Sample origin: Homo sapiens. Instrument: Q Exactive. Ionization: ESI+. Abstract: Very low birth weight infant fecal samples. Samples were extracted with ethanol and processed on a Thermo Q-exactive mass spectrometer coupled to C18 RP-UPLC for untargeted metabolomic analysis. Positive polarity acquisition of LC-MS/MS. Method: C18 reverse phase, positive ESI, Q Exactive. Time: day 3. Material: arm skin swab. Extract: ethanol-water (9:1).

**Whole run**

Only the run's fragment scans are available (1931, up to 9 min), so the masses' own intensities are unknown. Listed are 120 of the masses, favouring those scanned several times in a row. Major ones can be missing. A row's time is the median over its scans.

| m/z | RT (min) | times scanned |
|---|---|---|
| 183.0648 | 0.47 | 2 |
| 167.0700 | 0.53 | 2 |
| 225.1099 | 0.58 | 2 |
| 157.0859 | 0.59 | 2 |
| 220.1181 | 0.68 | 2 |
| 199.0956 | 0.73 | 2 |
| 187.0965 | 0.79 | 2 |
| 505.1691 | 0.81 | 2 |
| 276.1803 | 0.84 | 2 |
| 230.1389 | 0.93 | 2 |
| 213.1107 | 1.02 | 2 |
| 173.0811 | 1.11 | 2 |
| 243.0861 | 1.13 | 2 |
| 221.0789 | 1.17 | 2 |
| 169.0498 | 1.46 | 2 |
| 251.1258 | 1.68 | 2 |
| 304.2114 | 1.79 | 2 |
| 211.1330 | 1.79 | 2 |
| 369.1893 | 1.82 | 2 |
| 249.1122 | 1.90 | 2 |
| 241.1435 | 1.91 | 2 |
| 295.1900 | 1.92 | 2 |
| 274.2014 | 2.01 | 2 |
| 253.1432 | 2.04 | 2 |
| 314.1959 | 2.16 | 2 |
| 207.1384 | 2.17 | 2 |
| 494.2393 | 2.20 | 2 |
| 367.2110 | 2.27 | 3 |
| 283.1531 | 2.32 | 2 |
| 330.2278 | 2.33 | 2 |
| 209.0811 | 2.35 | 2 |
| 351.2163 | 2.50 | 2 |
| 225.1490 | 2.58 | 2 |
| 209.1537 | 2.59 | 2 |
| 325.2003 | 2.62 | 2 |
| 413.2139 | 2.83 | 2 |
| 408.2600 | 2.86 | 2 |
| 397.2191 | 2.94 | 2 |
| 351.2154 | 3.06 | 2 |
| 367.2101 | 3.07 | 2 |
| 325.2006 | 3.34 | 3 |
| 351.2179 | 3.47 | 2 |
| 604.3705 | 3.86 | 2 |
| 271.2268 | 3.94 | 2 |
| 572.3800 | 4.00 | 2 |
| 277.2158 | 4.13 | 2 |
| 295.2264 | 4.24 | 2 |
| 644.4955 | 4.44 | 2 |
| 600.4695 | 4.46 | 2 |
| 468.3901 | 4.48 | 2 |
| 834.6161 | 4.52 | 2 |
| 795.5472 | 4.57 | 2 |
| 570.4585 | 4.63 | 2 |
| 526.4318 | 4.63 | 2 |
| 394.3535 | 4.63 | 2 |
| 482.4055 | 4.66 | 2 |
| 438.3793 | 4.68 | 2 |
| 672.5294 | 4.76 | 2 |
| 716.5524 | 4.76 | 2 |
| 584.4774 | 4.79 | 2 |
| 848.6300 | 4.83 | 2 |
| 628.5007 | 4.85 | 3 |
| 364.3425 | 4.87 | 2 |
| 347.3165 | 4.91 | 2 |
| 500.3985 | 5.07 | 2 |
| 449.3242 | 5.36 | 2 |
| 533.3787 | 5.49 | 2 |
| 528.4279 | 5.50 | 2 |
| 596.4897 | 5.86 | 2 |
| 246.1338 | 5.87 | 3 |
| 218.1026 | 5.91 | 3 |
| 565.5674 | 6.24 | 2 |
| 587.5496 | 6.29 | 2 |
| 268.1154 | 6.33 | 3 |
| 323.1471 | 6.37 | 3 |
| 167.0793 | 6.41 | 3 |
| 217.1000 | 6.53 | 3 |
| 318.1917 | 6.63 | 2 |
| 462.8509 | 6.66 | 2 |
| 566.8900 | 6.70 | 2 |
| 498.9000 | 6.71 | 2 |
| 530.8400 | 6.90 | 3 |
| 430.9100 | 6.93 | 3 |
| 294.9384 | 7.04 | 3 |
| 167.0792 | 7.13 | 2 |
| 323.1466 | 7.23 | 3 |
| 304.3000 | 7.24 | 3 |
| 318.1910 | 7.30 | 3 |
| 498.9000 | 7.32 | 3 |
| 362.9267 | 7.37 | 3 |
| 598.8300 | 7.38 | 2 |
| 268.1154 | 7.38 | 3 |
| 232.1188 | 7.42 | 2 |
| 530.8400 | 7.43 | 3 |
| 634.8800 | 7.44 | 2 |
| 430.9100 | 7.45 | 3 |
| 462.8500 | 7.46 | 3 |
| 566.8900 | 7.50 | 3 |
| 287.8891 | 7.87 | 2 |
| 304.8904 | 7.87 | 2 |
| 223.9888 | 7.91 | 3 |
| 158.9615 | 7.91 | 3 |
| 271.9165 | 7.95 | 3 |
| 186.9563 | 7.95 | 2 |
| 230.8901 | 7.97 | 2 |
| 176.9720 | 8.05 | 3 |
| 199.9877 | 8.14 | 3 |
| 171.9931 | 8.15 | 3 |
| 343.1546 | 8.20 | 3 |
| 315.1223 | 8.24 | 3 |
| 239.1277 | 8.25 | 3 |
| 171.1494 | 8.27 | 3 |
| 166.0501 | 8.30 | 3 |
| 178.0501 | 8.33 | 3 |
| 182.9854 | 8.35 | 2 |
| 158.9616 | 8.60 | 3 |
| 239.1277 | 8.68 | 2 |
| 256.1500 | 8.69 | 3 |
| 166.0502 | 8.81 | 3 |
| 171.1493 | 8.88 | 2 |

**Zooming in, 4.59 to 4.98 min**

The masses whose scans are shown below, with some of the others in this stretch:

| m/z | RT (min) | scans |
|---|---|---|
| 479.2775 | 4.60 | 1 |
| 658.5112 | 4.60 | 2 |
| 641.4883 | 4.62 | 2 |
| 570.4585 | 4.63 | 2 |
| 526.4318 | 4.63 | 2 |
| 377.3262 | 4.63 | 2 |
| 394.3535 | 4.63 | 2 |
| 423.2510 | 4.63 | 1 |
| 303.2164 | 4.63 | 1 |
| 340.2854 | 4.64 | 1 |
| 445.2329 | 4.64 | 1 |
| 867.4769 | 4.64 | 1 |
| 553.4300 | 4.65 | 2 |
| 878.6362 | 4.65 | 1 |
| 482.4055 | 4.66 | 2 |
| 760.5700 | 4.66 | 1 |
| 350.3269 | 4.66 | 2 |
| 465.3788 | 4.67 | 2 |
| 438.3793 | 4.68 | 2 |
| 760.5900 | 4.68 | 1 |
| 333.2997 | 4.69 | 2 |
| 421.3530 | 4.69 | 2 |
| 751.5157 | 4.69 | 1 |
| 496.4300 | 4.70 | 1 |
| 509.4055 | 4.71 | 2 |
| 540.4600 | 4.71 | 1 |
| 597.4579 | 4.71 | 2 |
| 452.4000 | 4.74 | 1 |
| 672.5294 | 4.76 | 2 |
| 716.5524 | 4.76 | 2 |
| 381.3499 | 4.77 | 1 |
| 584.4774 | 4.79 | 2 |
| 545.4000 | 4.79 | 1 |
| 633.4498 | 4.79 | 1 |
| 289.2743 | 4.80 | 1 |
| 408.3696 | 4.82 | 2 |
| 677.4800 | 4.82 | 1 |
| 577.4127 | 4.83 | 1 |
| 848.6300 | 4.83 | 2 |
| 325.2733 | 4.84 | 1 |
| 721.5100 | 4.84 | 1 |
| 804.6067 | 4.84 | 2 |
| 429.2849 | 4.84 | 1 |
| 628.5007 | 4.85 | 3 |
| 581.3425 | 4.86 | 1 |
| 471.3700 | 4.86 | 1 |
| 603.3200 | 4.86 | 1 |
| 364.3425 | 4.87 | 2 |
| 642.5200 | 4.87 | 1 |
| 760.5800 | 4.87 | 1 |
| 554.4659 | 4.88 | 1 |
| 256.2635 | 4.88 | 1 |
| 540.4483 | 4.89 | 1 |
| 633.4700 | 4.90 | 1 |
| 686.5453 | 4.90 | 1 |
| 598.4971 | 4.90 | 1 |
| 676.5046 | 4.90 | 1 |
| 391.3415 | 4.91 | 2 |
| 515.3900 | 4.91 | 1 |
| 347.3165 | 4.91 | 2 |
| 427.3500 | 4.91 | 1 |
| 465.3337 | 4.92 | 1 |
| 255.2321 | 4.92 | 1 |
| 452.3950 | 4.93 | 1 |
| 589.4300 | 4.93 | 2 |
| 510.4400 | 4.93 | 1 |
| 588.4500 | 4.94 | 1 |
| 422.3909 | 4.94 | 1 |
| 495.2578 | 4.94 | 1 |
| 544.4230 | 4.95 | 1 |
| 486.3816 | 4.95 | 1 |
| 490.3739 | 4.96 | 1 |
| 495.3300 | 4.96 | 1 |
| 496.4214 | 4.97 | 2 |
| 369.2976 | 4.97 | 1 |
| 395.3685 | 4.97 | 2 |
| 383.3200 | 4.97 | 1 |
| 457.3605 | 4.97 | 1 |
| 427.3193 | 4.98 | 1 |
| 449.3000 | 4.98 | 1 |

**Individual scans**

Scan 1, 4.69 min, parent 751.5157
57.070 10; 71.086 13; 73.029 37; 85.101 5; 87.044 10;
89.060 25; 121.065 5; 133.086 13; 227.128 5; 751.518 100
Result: Ion C37H76NaO13+, likely [M+Na]+ of C37H76O13; structure open. Another ion of the same compound would help confirm this.

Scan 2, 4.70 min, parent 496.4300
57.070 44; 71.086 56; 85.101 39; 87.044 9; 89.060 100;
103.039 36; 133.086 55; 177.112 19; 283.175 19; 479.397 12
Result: Fragments with one fitting formula: 103.039 C4H7O3+, 89.060 C4H9O2+, 85.101 C6H13+, 71.086 C5H11+, 57.070 C4H9+. Formula: undetermined. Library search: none.

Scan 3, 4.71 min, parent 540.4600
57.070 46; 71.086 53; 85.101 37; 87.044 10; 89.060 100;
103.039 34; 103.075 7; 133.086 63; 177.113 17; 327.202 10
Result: Fragments with one fitting formula: 103.039 C4H7O3+, 89.060 C4H9O2+, 85.101 C6H13+, 71.086 C5H11+, 57.070 C4H9+. Formula: undetermined. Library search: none.

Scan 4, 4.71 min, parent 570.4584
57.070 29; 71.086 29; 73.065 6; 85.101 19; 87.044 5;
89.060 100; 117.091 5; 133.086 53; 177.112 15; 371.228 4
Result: [M+NH4]+ of C29H60O9; a weak lead is CCCCCCCCCCCCCOCCOCCOCCOCCOCCOCCOCCOCCO or something close to it.

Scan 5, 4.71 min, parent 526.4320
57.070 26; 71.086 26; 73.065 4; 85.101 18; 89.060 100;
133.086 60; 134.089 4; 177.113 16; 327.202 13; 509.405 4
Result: [M+NH4]+ of C27H56O8; a weak lead is CCCCCCCCCCCCCOCCOCCOCCOCCOCCOCCOCCO or something close to it. Likely class: Organooxygen compounds.

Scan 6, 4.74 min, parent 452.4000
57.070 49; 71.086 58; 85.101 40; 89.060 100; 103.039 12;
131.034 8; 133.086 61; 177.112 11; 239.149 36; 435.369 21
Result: Fragments with one fitting formula: 103.039 C4H7O3+, 89.060 C4H9O2+, 85.101 C6H13+, 71.086 C5H11+, 57.070 C4H9+. Formula: undetermined. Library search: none.

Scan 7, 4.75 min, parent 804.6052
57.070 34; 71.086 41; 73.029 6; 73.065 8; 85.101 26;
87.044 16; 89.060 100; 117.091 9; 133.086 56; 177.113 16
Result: [M+NH4]+ of C40H82O14; a weak lead is CCCCCCCCCCCCCCOCCOCCOCCOCCOCCOCCOCCOCCOCCOCCOCCOCCOCCO or something close to it. Likely class: Organooxygen compounds.

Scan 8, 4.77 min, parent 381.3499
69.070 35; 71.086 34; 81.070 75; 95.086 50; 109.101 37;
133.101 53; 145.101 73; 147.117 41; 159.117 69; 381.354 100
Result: Ion C28H45+, likely [M+H-2H2O]+ of C28H48O2; structure open. Likely class: Steroids and steroid derivatives.
Chance of each structure for C28H48O2 [M+H-2H2O]+: 0.10 CC(C)C(C)CCC(C)C1CCC2C3C(O)C=C4CC(O)CCC4(C)C3CCC12C | 0.90 none of these

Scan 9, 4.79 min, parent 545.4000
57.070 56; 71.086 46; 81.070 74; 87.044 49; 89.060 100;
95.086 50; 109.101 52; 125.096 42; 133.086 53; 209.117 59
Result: Fragments with one fitting formula: 109.101 C8H13+, 95.086 C7H11+, 89.060 C4H9O2+, 81.070 C6H9+, 57.070 C4H9+. Formula: undetermined. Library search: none.

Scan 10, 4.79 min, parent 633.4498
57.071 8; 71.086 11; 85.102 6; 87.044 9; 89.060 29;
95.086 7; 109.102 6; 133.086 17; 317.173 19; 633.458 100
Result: Best ion formula, uncertain: C32H66NaO10+. Another ion of the same compound would help confirm this.

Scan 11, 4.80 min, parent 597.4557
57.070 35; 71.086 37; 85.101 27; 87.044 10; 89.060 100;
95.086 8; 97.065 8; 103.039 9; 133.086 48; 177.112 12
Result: Ion C31H65O10+, likely [M+H]+ of C31H64O10; structure open. Likely class: Organooxygen compounds. This scan alone may not settle the call.
Chance of each structure for C31H64O10 [M+H]+: 0.21 CCCCCCCCCCCCCOCCOCCOCCOCCOCCOCCOCCOCCOCCO | 0.04 CC(C)CCCCCCCCCCOCCOCCOCCOCCOCCOCCOCCOCCOCCO | 0.75 none of these

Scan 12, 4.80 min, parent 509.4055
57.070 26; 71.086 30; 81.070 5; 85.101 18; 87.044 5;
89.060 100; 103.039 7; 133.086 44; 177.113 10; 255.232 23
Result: Comes out with scan 5, and together they fit one molecule, C27H56O8, as [M+NH4]+ there and [M+H]+ here. The ion is then C27H57O8+.

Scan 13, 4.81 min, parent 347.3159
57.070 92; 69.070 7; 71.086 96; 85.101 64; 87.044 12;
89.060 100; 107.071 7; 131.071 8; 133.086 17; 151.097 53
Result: [M+H]+ of C20H42O4; a weak lead is 2-[2-(2-tetradecoxyethoxy)ethoxy]ethanol, CCCCCCCCCCCCCCOCCOCCOCCO or something close to it. Likely class: Organooxygen compounds.

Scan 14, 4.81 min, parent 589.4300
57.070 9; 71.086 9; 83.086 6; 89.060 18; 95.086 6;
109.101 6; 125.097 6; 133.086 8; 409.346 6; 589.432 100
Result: Best ion formula, uncertain: C30H62NaO9+. Another ion of the same compound would help confirm this.

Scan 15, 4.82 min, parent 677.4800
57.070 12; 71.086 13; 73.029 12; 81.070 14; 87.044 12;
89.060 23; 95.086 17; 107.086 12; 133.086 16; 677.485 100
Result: Ion C34H70NaO11+, likely [M+Na]+ of C34H70O11; structure open. Another ion of the same compound would help confirm this.

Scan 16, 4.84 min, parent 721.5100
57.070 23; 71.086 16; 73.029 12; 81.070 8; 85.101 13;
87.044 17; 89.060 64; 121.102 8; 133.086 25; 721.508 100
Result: Fragments with one fitting formula: 89.060 C4H9O2+, 87.044 C4H7O2+, 85.101 C6H13+, 71.086 C5H11+, 57.070 C4H9+. Candidate ion formulas, none certain: C38H73O12+ 0.20. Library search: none.

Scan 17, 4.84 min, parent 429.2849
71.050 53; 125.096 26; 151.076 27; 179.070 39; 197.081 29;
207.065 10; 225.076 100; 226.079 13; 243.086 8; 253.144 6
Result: Ion C23H41O7+, likely [M+H]+ of C23H40O7; structure open.

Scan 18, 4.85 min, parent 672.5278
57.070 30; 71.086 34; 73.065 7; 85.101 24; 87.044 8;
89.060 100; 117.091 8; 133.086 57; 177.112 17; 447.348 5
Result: Appears at about the same time as scan 15, and the two masses fit one molecule, C34H70O11, as [M+Na]+ there and [M+NH4]+ here. [M+NH4]+ of C34H70O11; a weak lead is CCCCCCCCCCCCCCOCCOCCOCCOCCOCCOCCOCCOCCOCCOCCO or something close to it.

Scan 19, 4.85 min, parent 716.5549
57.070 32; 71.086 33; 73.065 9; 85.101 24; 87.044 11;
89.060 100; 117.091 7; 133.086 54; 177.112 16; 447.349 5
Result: [M+NH4]+ of C36H74O12; a weak lead is CCCCCCCCCCCCCCOCCOCCOCCOCCOCCOCCOCCOCCOCCOCCOCCO or something close to it.

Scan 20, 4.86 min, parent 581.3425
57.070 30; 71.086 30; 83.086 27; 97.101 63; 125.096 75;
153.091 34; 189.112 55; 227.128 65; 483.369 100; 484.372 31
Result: Losses from the precursor: H3PO4 to 483.369. Probably PA 25:1;O2, C28H53O10P, as [M+H]+.

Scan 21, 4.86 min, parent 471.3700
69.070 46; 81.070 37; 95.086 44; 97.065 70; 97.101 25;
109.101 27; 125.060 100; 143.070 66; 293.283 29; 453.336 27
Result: Fragments with one fitting formula: 109.101 C8H13+, 97.101 C7H13+, 95.086 C7H11+, 81.070 C6H9+, 69.070 C5H9+. Candidate ion formulas, none certain: C27H51O6+ 0.46. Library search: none.

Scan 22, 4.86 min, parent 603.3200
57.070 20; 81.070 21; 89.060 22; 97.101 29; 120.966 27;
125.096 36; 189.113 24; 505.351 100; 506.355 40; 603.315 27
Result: Comes out with scan 20, and the two masses fit one molecule, C28H53O10P, as [M+H]+ there and [M+Na]+ here. From this scan alone: Fragments with one fitting formula: 97.101 C7H13+, 89.060 C4H9O2+, 81.070 C6H9+, 57.070 C4H9+. Formula: undetermined. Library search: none.

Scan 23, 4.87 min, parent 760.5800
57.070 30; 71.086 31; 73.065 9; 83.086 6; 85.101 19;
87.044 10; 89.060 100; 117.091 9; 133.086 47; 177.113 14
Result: [M+NH4]+ of C38H78O13; a weak lead is CCCCCCCCCCCCCCOCCOCCOCCOCCOCCOCCOCCOCCOCCOCCOCCOCCO or something close to it.

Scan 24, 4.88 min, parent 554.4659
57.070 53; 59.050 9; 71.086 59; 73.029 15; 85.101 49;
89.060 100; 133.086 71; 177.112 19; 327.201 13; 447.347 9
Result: [M+NH4]+ of C29H60O8; a weak lead is CCCCCCCCCCCCCCCOCCOCCOCCOCCOCCOCCOCCO or something close to it. Likely class: Organooxygen compounds.

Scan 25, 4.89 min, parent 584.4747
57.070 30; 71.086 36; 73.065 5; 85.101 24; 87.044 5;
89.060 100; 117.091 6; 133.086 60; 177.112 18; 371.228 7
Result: [M+NH4]+ of C30H62O9; a weak lead is CCCCCCCCCCCCCCOCCOCCOCCOCCOCCOCCOCCOCCO or something close to it.

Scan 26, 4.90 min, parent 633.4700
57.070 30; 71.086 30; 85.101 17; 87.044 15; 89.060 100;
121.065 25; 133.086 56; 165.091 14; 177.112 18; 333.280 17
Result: Ion C36H66NaO7+, likely [M+Na]+ of C36H66O7; structure open. This scan alone may not settle the call.

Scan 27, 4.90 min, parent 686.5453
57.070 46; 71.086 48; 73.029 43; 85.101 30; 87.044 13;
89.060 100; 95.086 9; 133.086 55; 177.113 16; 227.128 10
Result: [M+NH4]+ of C35H72O11; a weak lead is CCCCCCCCCCCCCCCOCCOCCOCCOCCOCCOCCOCCOCCOCCOCCO or something close to it.
Chance of each structure for C35H72O11 [M+NH4]+: 0.40 CCCCCCCCCCCCCCCOCCOCCOCCOCCOCCOCCOCCOCCOCCOCCO | 0.60 none of these

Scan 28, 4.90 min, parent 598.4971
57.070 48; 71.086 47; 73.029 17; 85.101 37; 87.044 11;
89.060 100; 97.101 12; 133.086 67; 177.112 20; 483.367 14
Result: Fragments with one fitting formula: 89.060 C4H9O2+, 85.101 C6H13+, 73.029 C3H5O2+, 71.086 C5H11+, 57.070 C4H9+. Formula: undetermined. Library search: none.

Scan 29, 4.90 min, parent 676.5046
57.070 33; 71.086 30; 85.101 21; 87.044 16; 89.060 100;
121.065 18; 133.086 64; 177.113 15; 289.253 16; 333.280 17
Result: Ion C36H70NO10+, likely [M+NH4]+ of C36H66O10; structure open. This scan alone may not settle the call.
Chance of each structure for C36H66O10 [M+NH4]+: 0.23 CCCCCCCCCCCCc1ccc(OCCOCCOCCOCCOCCOCCOCCOCCOCCO)cc1 | 0.77 none of these

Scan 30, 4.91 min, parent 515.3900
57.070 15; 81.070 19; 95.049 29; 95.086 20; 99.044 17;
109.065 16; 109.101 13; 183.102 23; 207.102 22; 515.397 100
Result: [M+Na]+ of C27H56O7; a weak lead is CCCCCCCCCCCCCCCOCCOCCOCCOCCOCCOCCO or something close to it. Likely class: Organooxygen compounds. Another ion of the same compound would help confirm this.

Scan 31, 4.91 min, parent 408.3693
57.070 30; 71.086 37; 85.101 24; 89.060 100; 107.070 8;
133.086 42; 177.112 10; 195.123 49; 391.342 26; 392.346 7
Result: Losses from the precursor: NH3 to 391.342. [M+NH4]+ of C22H46O5; a weak lead is 2-[2-[2-(2-tetradecoxyethoxy)ethoxy]ethoxy]ethanol, CCCCCCCCCCCCCCOCCOCCOCCOCCO or something close to it.

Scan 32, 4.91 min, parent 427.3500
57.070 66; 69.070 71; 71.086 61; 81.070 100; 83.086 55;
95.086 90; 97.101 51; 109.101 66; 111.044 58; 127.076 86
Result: Fragments with one fitting formula: 109.101 C8H13+, 95.086 C7H11+, 81.070 C6H9+, 69.070 C5H9+, 57.070 C4H9+. Candidate ion formulas, none certain: C24H47N2O4+ 0.23. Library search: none.

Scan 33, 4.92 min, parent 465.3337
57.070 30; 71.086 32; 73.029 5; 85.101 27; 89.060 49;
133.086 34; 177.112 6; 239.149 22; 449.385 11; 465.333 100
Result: Best ion formula, uncertain: C29H46NaO3+. Another ion of the same compound would help confirm this.

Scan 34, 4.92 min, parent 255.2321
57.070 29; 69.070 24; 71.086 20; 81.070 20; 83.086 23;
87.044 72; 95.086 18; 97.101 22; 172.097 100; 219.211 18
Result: Losses from the precursor: 2 H2O to 219.211. Ion formula C16H31O2+; adduct and structure open.

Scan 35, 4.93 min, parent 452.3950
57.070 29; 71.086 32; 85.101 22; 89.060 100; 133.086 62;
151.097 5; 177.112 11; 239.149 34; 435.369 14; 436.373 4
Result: Losses from the precursor: NH3 to 435.369. [M+NH4]+ of C24H50O6; a weak lead is CCCCCCCCCCCCCCOCCOCCOCCOCCOCCO or something close to it. Likely class: Organooxygen compounds.

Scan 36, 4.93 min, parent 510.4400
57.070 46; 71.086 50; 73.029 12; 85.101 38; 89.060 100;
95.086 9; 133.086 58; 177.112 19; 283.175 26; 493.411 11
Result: [M+NH4]+ of C27H56O7; a weak lead is CCCCCCCCCCCCCCCOCCOCCOCCOCCOCCOCCO or something close to it. Likely class: Organooxygen compounds. This scan alone may not settle the call.
Chance of each structure for C27H56O7 [M+NH4]+: 0.29 CCCCCCCCCCCCCCCOCCOCCOCCOCCOCCOCCO | 0.04 CCCCCCCCCCCCOCCOCCOCCOCCOCCOCCOC(C)C | 0.67 none of these

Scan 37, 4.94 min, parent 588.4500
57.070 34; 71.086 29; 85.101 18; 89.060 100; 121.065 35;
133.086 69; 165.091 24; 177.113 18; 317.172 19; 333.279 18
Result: [M+NH4]+ of C32H58O8; a weak lead is CCCCCCCCCCCCc1ccc(OCCOCCOCCOCCOCCOCCOCCO)cc1 or something close to it.
Chance of each structure for C32H58O8 [M+NH4]+: 0.09 CCCCCCCCCCCCc1ccc(OCCOCCOCCOCCOCCOCCOCCO)cc1 | 0.03 CCCCCCCCCCC(C)c1ccc(OCCOCCOCCOCCOCCOCCOCCO)cc1 (in silico) | 0.88 none of these

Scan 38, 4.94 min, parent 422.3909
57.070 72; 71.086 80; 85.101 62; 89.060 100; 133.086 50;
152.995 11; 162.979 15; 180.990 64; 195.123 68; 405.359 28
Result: Fragments with one fitting formula: 89.060 C4H9O2+, 85.101 C6H13+, 71.086 C5H11+, 57.070 C4H9+. Formula: undetermined. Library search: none.

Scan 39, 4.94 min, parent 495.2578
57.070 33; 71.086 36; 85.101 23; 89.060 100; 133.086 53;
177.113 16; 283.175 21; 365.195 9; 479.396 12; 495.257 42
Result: Fragments with one fitting formula: 89.060 C4H9O2+, 85.101 C6H13+, 71.086 C5H11+, 57.070 C4H9+. Candidate ion formulas, none certain: C26H39O9+ 0.22. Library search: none.

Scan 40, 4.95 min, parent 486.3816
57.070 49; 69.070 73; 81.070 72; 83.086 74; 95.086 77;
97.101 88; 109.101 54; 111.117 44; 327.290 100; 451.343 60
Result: Losses from the precursor: H2O + NH3 to 451.343. Best ion formula, uncertain: C27H52NO6+.

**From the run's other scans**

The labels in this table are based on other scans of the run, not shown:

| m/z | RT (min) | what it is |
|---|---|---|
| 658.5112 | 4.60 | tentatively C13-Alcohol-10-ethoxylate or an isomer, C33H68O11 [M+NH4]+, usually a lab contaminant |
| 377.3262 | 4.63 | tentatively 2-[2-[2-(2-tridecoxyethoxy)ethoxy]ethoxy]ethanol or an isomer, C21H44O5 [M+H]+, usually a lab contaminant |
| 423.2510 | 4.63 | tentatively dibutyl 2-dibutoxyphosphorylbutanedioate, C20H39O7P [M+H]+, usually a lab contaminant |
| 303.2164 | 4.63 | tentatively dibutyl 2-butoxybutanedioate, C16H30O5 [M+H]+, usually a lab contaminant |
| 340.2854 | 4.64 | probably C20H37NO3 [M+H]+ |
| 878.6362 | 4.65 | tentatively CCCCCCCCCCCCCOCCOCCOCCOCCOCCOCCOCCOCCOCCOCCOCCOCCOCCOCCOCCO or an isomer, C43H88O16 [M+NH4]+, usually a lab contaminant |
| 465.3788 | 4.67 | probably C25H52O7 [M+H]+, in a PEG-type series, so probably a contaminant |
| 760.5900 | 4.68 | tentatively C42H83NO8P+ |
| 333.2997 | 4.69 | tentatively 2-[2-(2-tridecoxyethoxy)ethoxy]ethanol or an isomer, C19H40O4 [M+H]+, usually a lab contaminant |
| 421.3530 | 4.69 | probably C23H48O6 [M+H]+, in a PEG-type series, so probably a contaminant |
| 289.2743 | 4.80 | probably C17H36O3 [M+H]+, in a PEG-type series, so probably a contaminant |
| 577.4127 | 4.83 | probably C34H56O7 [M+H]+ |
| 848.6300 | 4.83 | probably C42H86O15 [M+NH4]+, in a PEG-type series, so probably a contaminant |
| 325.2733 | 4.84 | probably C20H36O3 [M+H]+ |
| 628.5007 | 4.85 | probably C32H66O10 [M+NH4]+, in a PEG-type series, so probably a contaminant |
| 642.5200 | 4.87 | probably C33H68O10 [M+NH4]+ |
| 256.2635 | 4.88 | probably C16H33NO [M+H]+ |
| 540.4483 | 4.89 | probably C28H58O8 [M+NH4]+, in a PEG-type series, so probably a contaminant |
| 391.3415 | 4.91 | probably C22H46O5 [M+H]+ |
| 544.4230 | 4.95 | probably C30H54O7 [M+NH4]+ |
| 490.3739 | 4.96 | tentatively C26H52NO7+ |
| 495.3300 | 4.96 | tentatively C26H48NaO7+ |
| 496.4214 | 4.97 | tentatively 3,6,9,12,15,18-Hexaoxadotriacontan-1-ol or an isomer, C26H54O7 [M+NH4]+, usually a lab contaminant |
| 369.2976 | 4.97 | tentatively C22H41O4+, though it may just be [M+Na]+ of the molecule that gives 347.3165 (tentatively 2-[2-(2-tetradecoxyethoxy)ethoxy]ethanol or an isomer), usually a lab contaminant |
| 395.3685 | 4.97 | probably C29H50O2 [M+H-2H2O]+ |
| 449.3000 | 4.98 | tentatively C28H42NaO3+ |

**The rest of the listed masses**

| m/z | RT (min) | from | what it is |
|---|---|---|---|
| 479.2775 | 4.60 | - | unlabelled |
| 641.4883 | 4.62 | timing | probably [M+H]+ of the molecule that gives 658.5112 (tentatively C13-Alcohol-10-ethoxylate or an isomer), usually a lab contaminant |
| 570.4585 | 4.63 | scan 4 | tentatively CCCCCCCCCCCCCOCCOCCOCCOCCOCCOCCOCCOCCO or an isomer, C29H60O9 [M+NH4]+, usually a lab contaminant |
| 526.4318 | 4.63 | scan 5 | tentatively CCCCCCCCCCCCCOCCOCCOCCOCCOCCOCCOCCO or an isomer, C27H56O8 [M+NH4]+, usually a lab contaminant |
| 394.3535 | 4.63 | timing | probably [M+NH4]+ of the molecule that gives 377.3262 (C21H44O5), usually a lab contaminant |
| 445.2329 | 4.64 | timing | probably [M+Na]+ of the molecule that gives 423.2510 (tentatively dibutyl 2-dibutoxyphosphorylbutanedioate), usually a lab contaminant |
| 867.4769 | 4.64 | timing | probably [2M+Na]+ of the molecule that gives 423.2510 (tentatively dibutyl 2-dibutoxyphosphorylbutanedioate), usually a lab contaminant |
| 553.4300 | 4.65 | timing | probably [M+H]+ of the molecule that gives 570.4585 (tentatively CCCCCCCCCCCCCOCCOCCOCCOCCOCCOCCOCCOCCO or an isomer), usually a lab contaminant |
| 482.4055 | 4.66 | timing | probably [M+NH4]+ of the molecule that gives 465.3788 (C25H52O7), in a PEG-type series, so probably a contaminant |
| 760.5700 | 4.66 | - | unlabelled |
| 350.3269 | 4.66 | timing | probably [M+NH4]+ of the molecule that gives 333.2997 (tentatively 2-[2-(2-tridecoxyethoxy)ethoxy]ethanol or an isomer), usually a lab contaminant |
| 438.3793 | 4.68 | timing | probably [M+NH4]+ of the molecule that gives 421.3530 (C23H48O6), in a PEG-type series, so probably a contaminant |
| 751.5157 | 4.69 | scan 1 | probably C37H76O13 [M+Na]+ |
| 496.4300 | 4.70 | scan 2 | unlabelled |
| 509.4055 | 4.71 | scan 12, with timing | probably [M+H]+ of the molecule that gives 526.4318 (tentatively CCCCCCCCCCCCCOCCOCCOCCOCCOCCOCCOCCO or an isomer), usually a lab contaminant |
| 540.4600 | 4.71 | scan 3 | unlabelled |
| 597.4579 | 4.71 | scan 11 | probably C31H64O10 [M+H]+, in a PEG-type series, so probably a contaminant |
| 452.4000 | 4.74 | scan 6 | unlabelled |
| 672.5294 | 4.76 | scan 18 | tentatively CCCCCCCCCCCCCCOCCOCCOCCOCCOCCOCCOCCOCCOCCOCCO or an isomer, C34H70O11 [M+NH4]+, usually a lab contaminant |
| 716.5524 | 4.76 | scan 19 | tentatively CCCCCCCCCCCCCCOCCOCCOCCOCCOCCOCCOCCOCCOCCOCCOCCO or an isomer, C36H74O12 [M+NH4]+, usually a lab contaminant |
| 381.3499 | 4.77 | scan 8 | probably C28H48O2 [M+H-2H2O]+ |
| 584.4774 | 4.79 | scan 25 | tentatively CCCCCCCCCCCCCCOCCOCCOCCOCCOCCOCCOCCOCCO or an isomer, C30H62O9 [M+NH4]+, usually a lab contaminant |
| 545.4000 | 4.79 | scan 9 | unlabelled |
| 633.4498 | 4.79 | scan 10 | tentatively C32H66NaO10+ |
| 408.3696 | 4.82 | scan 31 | tentatively 2-[2-[2-(2-tetradecoxyethoxy)ethoxy]ethoxy]ethanol or an isomer, C22H46O5 [M+NH4]+, usually a lab contaminant |
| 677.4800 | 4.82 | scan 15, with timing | probably [M+Na]+ of the molecule that gives 672.5294 (C34H70O11), usually a lab contaminant |
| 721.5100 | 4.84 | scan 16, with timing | probably [M+Na]+ of the molecule that gives 716.5524 (C36H74O12), usually a lab contaminant |
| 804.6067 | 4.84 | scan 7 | tentatively CCCCCCCCCCCCCCOCCOCCOCCOCCOCCOCCOCCOCCOCCOCCOCCOCCOCCO or an isomer, C40H82O14 [M+NH4]+, usually a lab contaminant |
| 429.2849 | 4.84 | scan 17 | probably C23H40O7 [M+H]+ |
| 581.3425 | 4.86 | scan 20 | likely PA 25:1;O2, C28H53O10P [M+H]+ |
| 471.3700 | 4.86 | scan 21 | unlabelled |
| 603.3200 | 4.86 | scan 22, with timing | probably [M+Na]+ of the molecule that gives 581.3425 (likely PA 25:1;O2) |
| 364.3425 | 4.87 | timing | probably [M+NH4]+ of the molecule that gives 347.3165 (tentatively 2-[2-(2-tetradecoxyethoxy)ethoxy]ethanol or an isomer), usually a lab contaminant |
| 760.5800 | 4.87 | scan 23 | tentatively CCCCCCCCCCCCCCOCCOCCOCCOCCOCCOCCOCCOCCOCCOCCOCCOCCO or an isomer, C38H78O13 [M+NH4]+, usually a lab contaminant |
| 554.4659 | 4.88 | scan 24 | tentatively CCCCCCCCCCCCCCCOCCOCCOCCOCCOCCOCCOCCO or an isomer, C29H60O8 [M+NH4]+, usually a lab contaminant |
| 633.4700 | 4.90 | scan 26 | probably C36H66O7 [M+Na]+ |
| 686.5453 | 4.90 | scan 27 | tentatively CCCCCCCCCCCCCCCOCCOCCOCCOCCOCCOCCOCCOCCOCCOCCO or an isomer, C35H72O11 [M+NH4]+, usually a lab contaminant |
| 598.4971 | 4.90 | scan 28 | unlabelled |
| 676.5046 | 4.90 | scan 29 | probably C36H66O10 [M+NH4]+ |
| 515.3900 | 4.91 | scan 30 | tentatively CCCCCCCCCCCCCCCOCCOCCOCCOCCOCCOCCO or an isomer, C27H56O7 [M+Na]+, usually a lab contaminant |
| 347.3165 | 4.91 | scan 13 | tentatively 2-[2-(2-tetradecoxyethoxy)ethoxy]ethanol or an isomer, C20H42O4 [M+H]+, usually a lab contaminant |
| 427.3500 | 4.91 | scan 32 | unlabelled |
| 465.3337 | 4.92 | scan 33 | tentatively C29H46NaO3+ |
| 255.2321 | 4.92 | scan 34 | C16H31O2+ |
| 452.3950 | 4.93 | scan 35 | tentatively CCCCCCCCCCCCCCOCCOCCOCCOCCOCCO or an isomer, C24H50O6 [M+NH4]+, usually a lab contaminant |
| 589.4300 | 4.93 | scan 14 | tentatively C30H62NaO9+ |
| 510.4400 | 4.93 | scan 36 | tentatively CCCCCCCCCCCCCCCOCCOCCOCCOCCOCCOCCO or an isomer, C27H56O7 [M+NH4]+, usually a lab contaminant |
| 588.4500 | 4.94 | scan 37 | tentatively CCCCCCCCCCCCc1ccc(OCCOCCOCCOCCOCCOCCOCCO)cc1 or an isomer, C32H58O8 [M+NH4]+, usually a lab contaminant |
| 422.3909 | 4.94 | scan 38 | unlabelled |
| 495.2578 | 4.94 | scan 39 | unlabelled |
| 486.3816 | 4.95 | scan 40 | tentatively C27H52NO6+ |
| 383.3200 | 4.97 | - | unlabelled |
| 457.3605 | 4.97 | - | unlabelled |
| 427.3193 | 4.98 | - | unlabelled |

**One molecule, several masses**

- At 4.60 min, 2 masses probably come from one molecule, tentatively C13-Alcohol-10-ethoxylate or an isomer (C33H68O11), usually a lab contaminant: 658.5112 [M+NH4]+ and 641.4883 [M+H]+.
- At 4.63 min, 2 masses probably come from one molecule, tentatively CCCCCCCCCCCCCOCCOCCOCCOCCOCCOCCOCCOCCO or an isomer (C29H60O9), usually a lab contaminant: 570.4585 [M+NH4]+ and 553.4300 [M+H]+.
- At 4.63 min, 2 masses probably come from one molecule, tentatively CCCCCCCCCCCCCOCCOCCOCCOCCOCCOCCOCCO or an isomer (C27H56O8), usually a lab contaminant: 526.4318 [M+NH4]+ and 509.4055 [M+H]+.
- At 4.63 min, 2 masses probably come from one molecule, tentatively 2-[2-[2-(2-tridecoxyethoxy)ethoxy]ethoxy]ethanol or an isomer (C21H44O5), usually a lab contaminant: 377.3262 [M+H]+ and 394.3535 [M+NH4]+.
- At 4.63 min, 3 masses probably come from one molecule, tentatively dibutyl 2-dibutoxyphosphorylbutanedioate (C20H39O7P), usually a lab contaminant: 423.2510 [M+H]+, 445.2329 [M+Na]+ and 867.4769 [2M+Na]+.
- At 4.67 min, 2 masses probably come from one molecule, C25H52O7, in a PEG-type series, so probably a contaminant: 465.3788 [M+H]+ and 482.4055 [M+NH4]+.
- At 4.69 min, 2 masses probably come from one molecule, tentatively 2-[2-(2-tridecoxyethoxy)ethoxy]ethanol or an isomer (C19H40O4), usually a lab contaminant: 333.2997 [M+H]+ and 350.3269 [M+NH4]+.
- At 4.69 min, 2 masses probably come from one molecule, C23H48O6, in a PEG-type series, so probably a contaminant: 421.3530 [M+H]+ and 438.3793 [M+NH4]+.
- At 4.76 min, 2 masses probably come from one molecule, tentatively CCCCCCCCCCCCCCOCCOCCOCCOCCOCCOCCOCCOCCOCCOCCO or an isomer (C34H70O11), usually a lab contaminant: 672.5294 [M+NH4]+ and 677.4800 [M+Na]+.
- At 4.76 min, 2 masses probably come from one molecule, tentatively CCCCCCCCCCCCCCOCCOCCOCCOCCOCCOCCOCCOCCOCCOCCOCCO or an isomer (C36H74O12), usually a lab contaminant: 716.5524 [M+NH4]+ and 721.5100 [M+Na]+.
- At 4.86 min, 2 masses probably come from one molecule, likely PA 25:1;O2 (C28H53O10P): 581.3425 [M+H]+ and 603.3200 [M+Na]+.
- At 4.91 min, 2 masses probably come from one molecule, tentatively 2-[2-(2-tetradecoxyethoxy)ethoxy]ethanol or an isomer (C20H42O4), usually a lab contaminant: 347.3165 [M+H]+ and 364.3425 [M+NH4]+.